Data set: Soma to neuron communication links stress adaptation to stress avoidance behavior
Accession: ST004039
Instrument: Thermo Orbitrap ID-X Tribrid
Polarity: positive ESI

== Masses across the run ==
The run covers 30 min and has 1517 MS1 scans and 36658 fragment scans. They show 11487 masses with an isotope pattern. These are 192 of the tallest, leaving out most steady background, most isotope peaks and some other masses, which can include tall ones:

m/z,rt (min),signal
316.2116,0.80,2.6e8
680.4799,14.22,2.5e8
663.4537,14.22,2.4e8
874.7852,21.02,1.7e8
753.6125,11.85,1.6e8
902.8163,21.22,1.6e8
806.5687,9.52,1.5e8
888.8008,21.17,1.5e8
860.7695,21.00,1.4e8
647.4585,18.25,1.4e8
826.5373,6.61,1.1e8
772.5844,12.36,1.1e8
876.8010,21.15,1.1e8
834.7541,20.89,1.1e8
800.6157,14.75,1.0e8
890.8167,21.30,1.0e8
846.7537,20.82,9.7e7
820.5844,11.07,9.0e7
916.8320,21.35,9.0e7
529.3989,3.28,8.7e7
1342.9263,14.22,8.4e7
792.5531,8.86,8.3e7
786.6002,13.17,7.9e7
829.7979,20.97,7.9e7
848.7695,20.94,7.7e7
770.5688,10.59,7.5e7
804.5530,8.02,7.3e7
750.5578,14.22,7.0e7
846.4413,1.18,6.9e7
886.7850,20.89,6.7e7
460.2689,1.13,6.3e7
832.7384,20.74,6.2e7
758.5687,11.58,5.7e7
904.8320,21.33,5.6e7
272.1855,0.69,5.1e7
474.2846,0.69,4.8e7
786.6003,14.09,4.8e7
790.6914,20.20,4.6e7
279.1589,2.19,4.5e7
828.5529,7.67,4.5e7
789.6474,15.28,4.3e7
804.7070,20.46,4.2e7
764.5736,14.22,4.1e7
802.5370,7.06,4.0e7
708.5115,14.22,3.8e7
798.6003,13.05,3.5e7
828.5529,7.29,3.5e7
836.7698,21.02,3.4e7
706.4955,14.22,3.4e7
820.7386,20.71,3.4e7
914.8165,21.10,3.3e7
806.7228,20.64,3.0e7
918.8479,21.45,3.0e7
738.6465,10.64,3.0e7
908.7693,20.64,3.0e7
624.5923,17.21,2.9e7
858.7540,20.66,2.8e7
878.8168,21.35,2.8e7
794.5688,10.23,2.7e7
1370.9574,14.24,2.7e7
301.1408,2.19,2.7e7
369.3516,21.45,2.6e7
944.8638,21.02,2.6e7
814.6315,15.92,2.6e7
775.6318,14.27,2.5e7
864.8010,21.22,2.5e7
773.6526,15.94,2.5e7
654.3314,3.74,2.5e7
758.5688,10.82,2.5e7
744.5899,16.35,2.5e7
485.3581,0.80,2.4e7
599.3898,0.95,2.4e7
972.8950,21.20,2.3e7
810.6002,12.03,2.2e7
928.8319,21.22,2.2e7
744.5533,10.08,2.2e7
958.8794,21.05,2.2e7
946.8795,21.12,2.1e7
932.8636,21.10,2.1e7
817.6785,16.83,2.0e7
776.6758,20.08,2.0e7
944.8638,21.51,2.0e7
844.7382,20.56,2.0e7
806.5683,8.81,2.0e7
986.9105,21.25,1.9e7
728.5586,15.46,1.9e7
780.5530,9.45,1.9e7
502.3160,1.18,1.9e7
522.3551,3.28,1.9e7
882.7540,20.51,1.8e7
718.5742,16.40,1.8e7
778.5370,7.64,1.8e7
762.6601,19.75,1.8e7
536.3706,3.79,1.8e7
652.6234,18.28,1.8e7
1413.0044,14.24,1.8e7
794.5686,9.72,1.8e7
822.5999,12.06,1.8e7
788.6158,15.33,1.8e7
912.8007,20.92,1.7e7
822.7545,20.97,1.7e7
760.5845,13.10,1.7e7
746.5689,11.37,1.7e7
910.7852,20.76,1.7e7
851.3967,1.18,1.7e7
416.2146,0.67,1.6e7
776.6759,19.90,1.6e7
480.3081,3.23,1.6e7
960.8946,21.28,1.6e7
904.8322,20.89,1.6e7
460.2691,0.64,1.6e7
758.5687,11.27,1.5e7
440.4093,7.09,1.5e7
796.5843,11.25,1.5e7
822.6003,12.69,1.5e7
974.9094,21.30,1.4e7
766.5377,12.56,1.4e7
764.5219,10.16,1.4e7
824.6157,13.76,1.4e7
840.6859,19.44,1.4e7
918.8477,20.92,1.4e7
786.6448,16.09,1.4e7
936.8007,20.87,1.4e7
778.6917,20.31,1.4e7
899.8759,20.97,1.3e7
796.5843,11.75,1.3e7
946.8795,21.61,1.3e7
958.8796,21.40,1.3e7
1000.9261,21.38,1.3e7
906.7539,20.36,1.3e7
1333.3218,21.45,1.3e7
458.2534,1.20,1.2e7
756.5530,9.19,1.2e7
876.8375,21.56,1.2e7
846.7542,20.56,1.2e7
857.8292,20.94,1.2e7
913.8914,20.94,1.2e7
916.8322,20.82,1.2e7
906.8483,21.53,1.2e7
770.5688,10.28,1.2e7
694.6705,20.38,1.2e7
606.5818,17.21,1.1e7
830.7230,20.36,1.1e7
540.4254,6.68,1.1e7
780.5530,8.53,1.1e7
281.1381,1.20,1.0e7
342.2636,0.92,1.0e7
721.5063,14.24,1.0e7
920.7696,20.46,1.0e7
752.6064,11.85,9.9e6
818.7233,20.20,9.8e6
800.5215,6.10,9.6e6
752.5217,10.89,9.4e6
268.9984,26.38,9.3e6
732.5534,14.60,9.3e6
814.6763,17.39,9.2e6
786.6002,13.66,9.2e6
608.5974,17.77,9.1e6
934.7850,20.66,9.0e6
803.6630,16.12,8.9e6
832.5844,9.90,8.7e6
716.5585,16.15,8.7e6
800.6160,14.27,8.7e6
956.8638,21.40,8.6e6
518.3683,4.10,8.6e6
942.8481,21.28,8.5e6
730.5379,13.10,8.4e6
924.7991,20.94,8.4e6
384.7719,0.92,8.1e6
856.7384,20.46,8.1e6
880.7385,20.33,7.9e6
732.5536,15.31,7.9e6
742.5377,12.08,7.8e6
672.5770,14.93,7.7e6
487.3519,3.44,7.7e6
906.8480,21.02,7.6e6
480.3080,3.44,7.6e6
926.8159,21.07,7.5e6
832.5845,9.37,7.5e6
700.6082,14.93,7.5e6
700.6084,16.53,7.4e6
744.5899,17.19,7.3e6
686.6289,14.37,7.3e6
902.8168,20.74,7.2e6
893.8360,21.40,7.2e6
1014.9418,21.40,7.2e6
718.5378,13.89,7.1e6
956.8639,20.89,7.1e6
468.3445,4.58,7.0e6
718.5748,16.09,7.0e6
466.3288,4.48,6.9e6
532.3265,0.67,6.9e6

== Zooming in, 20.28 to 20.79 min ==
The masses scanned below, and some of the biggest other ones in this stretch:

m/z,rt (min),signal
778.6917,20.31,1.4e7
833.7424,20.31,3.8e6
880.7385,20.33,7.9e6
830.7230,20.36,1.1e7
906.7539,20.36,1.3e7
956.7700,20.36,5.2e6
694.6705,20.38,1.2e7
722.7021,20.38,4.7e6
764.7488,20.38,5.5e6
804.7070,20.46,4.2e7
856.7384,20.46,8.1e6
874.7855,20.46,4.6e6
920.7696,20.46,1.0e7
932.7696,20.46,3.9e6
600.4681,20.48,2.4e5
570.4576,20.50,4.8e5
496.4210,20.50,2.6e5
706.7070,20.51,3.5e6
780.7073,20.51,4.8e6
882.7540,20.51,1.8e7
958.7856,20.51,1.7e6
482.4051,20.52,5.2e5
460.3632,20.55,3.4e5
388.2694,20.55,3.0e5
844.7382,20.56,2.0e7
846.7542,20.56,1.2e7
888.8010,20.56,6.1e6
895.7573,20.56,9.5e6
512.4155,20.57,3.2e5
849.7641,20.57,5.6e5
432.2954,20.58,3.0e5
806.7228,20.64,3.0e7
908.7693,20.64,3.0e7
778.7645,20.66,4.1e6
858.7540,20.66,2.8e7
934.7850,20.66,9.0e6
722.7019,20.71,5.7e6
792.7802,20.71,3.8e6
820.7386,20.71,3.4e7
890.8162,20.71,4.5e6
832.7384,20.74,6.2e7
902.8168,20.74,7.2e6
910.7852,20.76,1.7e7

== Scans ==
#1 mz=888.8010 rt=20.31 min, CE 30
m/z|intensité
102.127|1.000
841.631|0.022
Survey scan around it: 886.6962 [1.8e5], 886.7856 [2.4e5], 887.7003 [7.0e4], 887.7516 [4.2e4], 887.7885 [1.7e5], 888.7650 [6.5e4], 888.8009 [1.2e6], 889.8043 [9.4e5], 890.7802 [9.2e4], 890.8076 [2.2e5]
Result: The ion is C56H106NO6+. Likely class: Glycerolipids.

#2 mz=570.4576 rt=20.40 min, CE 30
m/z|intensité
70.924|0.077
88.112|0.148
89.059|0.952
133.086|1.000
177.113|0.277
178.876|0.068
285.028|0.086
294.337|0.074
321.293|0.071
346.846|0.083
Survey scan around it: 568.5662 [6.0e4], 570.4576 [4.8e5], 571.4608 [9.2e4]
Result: C29H64NO9+; most likely C29H60O9 as [M+NH4]+. No structure assigned. Likely class: Organooxygen compounds.
Annotated peaks: 89.059: C4H9O2+; 133.086: C6H13O3+
Ranked candidates for C29H60O9 [M+NH4]+: CCCCCCCCCCCC(C)OCCOCCOCCOCCOCCOCCOCCOCCO (0.26); CCCCCCCCCCCCCOCCOCCOCCOCCOCCOCCOCCOCCO (0.14); CCCCCCCCCCC(CC)OCCOCCOCCOCCOCCOCCOCCOCCO (in silico) (0.04); CCCCCCC(CCCCCC)OCCOCCOCCOCCOCCOCCOCCOCCO (in silico) (0.03); something else (0.53)

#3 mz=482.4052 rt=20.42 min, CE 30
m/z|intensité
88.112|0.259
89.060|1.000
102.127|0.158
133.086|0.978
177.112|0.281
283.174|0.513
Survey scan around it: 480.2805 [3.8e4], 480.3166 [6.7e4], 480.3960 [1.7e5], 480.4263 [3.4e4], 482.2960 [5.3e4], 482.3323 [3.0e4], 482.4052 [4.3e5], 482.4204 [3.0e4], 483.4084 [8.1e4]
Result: The ion is C25H56NO7+. Likely class: Organooxygen compounds.
Annotated peaks: 283.174: C12H27O7+

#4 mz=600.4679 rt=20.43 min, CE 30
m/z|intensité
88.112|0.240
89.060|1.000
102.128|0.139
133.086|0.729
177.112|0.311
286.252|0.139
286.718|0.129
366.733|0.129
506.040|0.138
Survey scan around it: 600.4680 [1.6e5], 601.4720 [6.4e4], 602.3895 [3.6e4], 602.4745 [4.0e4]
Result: The ion is C30H66NO10+. Likely class: Organooxygen compounds.
Annotated peaks: 89.060: C4H9O2+; 133.086: C6H13O3+; 177.112: C8H17O4+; 286.252: C20H32N+

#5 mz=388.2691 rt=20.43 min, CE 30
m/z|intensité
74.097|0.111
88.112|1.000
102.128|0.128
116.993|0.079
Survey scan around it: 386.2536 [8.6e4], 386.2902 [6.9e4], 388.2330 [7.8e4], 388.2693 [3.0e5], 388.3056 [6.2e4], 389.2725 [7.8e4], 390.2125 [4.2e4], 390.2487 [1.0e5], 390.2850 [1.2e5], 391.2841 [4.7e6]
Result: Tentative composition C20H38NO6+. This scan alone may not settle the call.
Annotated peaks: 74.097: C4H12N+; 88.112: C5H14N+; 102.128: C6H16N+

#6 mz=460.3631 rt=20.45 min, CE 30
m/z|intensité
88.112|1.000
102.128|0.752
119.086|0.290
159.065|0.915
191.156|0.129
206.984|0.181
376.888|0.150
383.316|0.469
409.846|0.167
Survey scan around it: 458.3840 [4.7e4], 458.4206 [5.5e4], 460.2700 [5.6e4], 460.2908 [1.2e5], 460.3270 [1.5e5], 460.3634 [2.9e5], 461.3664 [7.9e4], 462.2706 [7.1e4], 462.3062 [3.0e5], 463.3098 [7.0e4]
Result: The ion is C25H50NO6+.
Annotated peaks: 119.086: C9H11+; 159.065: C7H11O4+; 383.316: C23H43O4+

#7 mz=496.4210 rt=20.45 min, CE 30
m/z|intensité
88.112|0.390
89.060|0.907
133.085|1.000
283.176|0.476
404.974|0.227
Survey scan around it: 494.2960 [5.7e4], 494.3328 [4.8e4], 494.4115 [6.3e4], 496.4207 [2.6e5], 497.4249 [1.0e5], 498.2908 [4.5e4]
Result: Tentative composition C26H58NO7+.

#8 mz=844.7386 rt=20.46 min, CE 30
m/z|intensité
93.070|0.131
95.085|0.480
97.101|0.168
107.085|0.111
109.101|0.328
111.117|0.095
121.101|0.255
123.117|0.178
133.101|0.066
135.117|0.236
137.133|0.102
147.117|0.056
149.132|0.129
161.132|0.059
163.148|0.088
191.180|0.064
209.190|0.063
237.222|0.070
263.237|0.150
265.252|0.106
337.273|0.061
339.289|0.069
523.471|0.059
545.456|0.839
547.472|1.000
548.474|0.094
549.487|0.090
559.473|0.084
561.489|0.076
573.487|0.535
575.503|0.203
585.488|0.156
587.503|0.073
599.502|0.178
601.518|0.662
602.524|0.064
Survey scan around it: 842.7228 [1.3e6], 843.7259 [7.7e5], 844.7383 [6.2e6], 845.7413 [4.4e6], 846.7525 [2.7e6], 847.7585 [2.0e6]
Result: triacylglycerol; TG 50:4; C53H94O6; [M+NH4]+. Sum composition; the individual chains are not resolved.
Annotated peaks: 93.070: C7H9+; 95.085: C7H11+; 97.101: C7H13+; 107.085: C8H11+; 109.101: C8H13+; 111.117: C8H15+; 121.101: C9H13+; 123.117: C9H15+; 133.101: C10H13+; 135.117: C10H15+; 137.133: C10H17+; 147.117: C11H15+; 149.132: C11H17+; 161.132: C12H17+; 163.148: C12H19+; 191.180: C14H23+; 209.190: C14H25O+; 237.222: C16H29O+; 263.237: C18H31O+; 265.252: C18H33O+; 337.273: C21H37O3+; 339.289: C21H39O3+; 523.471: C33H63O4+; 545.456: C35H61O4+; 547.472: C35H63O4+; 549.487: C35H65O4+; 573.487: C37H65O4+; 575.503: C37H67O4+; 585.488: C38H65O4+; 587.503: C38H67O4+; 599.502: C39H67O4+; 601.518: C39H69O4+

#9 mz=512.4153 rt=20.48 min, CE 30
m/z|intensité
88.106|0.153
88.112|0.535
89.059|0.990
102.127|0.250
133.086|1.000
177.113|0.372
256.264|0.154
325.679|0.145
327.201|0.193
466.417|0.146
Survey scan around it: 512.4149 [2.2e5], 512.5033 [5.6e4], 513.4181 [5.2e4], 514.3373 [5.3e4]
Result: The ion is C26H58NO8+. Likely class: Organooxygen compounds.
Annotated peaks: 89.059: C4H9O2+; 133.086: C6H13O3+; 177.113: C8H17O4+; 327.201: C14H31O8+

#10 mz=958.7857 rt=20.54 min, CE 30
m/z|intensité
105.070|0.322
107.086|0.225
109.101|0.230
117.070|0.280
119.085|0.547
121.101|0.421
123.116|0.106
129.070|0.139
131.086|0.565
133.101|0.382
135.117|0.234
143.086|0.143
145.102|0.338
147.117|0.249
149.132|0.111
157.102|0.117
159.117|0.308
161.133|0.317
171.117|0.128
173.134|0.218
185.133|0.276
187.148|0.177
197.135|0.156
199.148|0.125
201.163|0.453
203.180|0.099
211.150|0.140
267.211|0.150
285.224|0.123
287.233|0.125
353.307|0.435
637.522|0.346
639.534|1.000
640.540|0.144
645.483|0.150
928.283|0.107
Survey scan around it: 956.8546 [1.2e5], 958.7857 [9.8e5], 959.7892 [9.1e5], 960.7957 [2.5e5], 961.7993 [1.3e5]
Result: The ion is C62H104NO6+. Likely class: Glycerolipids.
Annotated peaks: 105.070: C8H9+; 107.086: C8H11+; 109.101: C8H13+; 117.070: C9H9+; 119.085: C9H11+; 121.101: C9H13+; 123.116: C9H15+; 129.070: C10H9+; 131.086: C10H11+; 133.101: C10H13+; 135.117: C10H15+; 143.086: C11H11+; 145.102: C11H13+; 147.117: C11H15+; 149.132: C11H17+; 157.102: C12H13+; 159.117: C12H15+; 171.117: C13H15+; 185.133: C14H17+; 187.148: C14H19+; 199.148: C15H19+; 201.163: C15H21+; 203.180: C15H23+; 353.307: C25H39N+•; 637.522: C45H67NO+•; 639.534: C42H71O4+

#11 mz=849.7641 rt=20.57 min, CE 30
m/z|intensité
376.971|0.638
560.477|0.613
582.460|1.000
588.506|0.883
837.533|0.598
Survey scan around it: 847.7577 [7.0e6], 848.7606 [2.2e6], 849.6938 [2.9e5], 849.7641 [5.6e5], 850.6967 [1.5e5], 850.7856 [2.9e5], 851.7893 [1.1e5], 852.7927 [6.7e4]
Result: The ion is C52H101N2O6+. This ion alone may not settle the call.
Annotated peaks: 560.477: C36H64O4+•; 582.460: C33H62N2O6+•

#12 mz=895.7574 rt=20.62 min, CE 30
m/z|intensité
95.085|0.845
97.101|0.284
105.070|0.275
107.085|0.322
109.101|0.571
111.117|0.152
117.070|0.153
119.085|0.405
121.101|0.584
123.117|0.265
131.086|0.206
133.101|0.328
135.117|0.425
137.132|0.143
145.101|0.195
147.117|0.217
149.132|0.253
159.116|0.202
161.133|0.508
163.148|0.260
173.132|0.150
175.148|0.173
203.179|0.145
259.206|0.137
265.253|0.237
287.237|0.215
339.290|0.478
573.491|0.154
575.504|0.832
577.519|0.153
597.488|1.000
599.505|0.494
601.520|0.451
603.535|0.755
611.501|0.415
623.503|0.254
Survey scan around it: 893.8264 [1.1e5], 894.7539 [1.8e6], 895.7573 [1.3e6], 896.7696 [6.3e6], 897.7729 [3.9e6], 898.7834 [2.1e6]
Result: The ion is C57H100NO6+. Likely class: Glycerolipids. The selected precursor is its M+1 isotope peak.

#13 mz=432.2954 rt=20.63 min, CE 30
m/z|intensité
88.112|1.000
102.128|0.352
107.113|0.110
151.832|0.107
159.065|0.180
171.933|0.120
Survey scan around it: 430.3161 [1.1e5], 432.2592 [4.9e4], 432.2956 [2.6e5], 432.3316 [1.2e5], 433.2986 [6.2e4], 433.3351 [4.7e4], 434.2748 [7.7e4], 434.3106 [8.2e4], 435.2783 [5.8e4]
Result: Tentative composition C22H42NO7+.
Annotated peaks: 88.112: C5H14N+; 102.128: C6H16N+; 159.065: C7H11O4+
Ranked candidates for C22H38O7 [M+NH4]+: Ascorbyl palmitate, CCCCCCCCCCCCCCCC(=O)OCC(O)C1OC(=O)C(O)=C1O (0.14); something else (0.86)

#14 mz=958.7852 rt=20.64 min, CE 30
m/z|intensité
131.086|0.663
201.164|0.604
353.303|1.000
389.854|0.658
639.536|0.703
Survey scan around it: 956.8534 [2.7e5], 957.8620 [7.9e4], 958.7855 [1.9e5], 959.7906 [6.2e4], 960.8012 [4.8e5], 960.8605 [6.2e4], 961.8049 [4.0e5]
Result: Tentative composition C62H104NO6+. Likely class: Glycerolipids.
Annotated peaks: 131.086: C10H11+; 201.164: C15H21+; 639.536: C45H69NO+•

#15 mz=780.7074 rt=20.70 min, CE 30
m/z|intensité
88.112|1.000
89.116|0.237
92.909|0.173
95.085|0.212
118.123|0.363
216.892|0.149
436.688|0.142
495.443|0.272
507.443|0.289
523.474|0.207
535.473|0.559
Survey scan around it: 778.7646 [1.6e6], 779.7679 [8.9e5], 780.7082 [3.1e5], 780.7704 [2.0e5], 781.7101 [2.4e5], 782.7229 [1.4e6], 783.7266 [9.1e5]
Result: The ion is C48H94NO6+. Likely class: Glycerolipids. This scan alone may not settle the call.
Annotated peaks: 95.085: C7H11+; 535.473: C34H63O4+

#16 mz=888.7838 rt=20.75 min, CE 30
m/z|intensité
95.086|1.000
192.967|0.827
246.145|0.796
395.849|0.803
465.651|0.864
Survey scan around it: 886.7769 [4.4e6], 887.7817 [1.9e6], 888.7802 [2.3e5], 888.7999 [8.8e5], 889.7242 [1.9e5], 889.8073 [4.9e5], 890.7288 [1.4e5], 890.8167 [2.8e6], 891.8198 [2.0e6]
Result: Tentative composition C56H104NO6+. The selected precursor is its M+2 isotope peak. The spectrum may be mixed.

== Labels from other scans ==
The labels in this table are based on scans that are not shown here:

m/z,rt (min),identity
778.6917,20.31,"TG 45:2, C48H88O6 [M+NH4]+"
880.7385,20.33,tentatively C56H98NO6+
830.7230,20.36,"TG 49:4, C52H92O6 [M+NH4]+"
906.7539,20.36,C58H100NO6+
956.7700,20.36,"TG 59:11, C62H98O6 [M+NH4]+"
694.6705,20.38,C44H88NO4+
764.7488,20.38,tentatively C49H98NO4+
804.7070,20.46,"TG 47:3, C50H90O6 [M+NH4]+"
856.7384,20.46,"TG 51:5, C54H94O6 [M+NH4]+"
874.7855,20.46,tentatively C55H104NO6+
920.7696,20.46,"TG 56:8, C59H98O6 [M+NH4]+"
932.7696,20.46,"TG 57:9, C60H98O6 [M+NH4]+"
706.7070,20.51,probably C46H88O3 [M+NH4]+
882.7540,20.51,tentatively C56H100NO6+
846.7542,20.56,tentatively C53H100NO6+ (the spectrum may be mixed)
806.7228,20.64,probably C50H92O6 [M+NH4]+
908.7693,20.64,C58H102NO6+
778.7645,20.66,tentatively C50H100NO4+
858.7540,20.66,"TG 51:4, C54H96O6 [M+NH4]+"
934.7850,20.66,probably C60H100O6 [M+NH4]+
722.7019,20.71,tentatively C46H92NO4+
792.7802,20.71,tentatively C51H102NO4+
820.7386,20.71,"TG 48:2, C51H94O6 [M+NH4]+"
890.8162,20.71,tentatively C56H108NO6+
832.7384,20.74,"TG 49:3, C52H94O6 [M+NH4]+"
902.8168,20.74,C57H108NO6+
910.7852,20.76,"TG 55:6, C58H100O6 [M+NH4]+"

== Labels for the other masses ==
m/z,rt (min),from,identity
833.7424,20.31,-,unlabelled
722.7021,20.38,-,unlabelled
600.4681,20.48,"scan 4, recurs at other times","C30H66NO10+ (perhaps background, or a peak's tail)"
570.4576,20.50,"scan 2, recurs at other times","probably C29H60O9 [M+NH4]+ (perhaps background, or a peak's tail)"
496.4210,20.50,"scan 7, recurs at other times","tentatively C26H58NO7+ (perhaps background, or a peak's tail)"
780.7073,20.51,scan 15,probably C48H94NO6+
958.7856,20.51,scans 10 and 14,C62H104NO6+
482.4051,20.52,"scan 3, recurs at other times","C25H56NO7+ (perhaps background, or a peak's tail)"
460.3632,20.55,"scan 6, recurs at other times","C25H50NO6+ (perhaps background, or a peak's tail)"
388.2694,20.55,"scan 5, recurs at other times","tentatively C20H38NO6+ (perhaps background, or a peak's tail)"
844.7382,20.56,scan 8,"TG 50:4, C53H94O6 [M+NH4]+"
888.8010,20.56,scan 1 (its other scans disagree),C56H106NO6+
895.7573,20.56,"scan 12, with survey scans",probably an isotope peak of 894.7540
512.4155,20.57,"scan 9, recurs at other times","C26H58NO8+ (perhaps background, or a peak's tail)"
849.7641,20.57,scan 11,probably C52H101N2O6+
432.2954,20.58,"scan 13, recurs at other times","tentatively C22H42NO7+ (perhaps background, or a peak's tail)"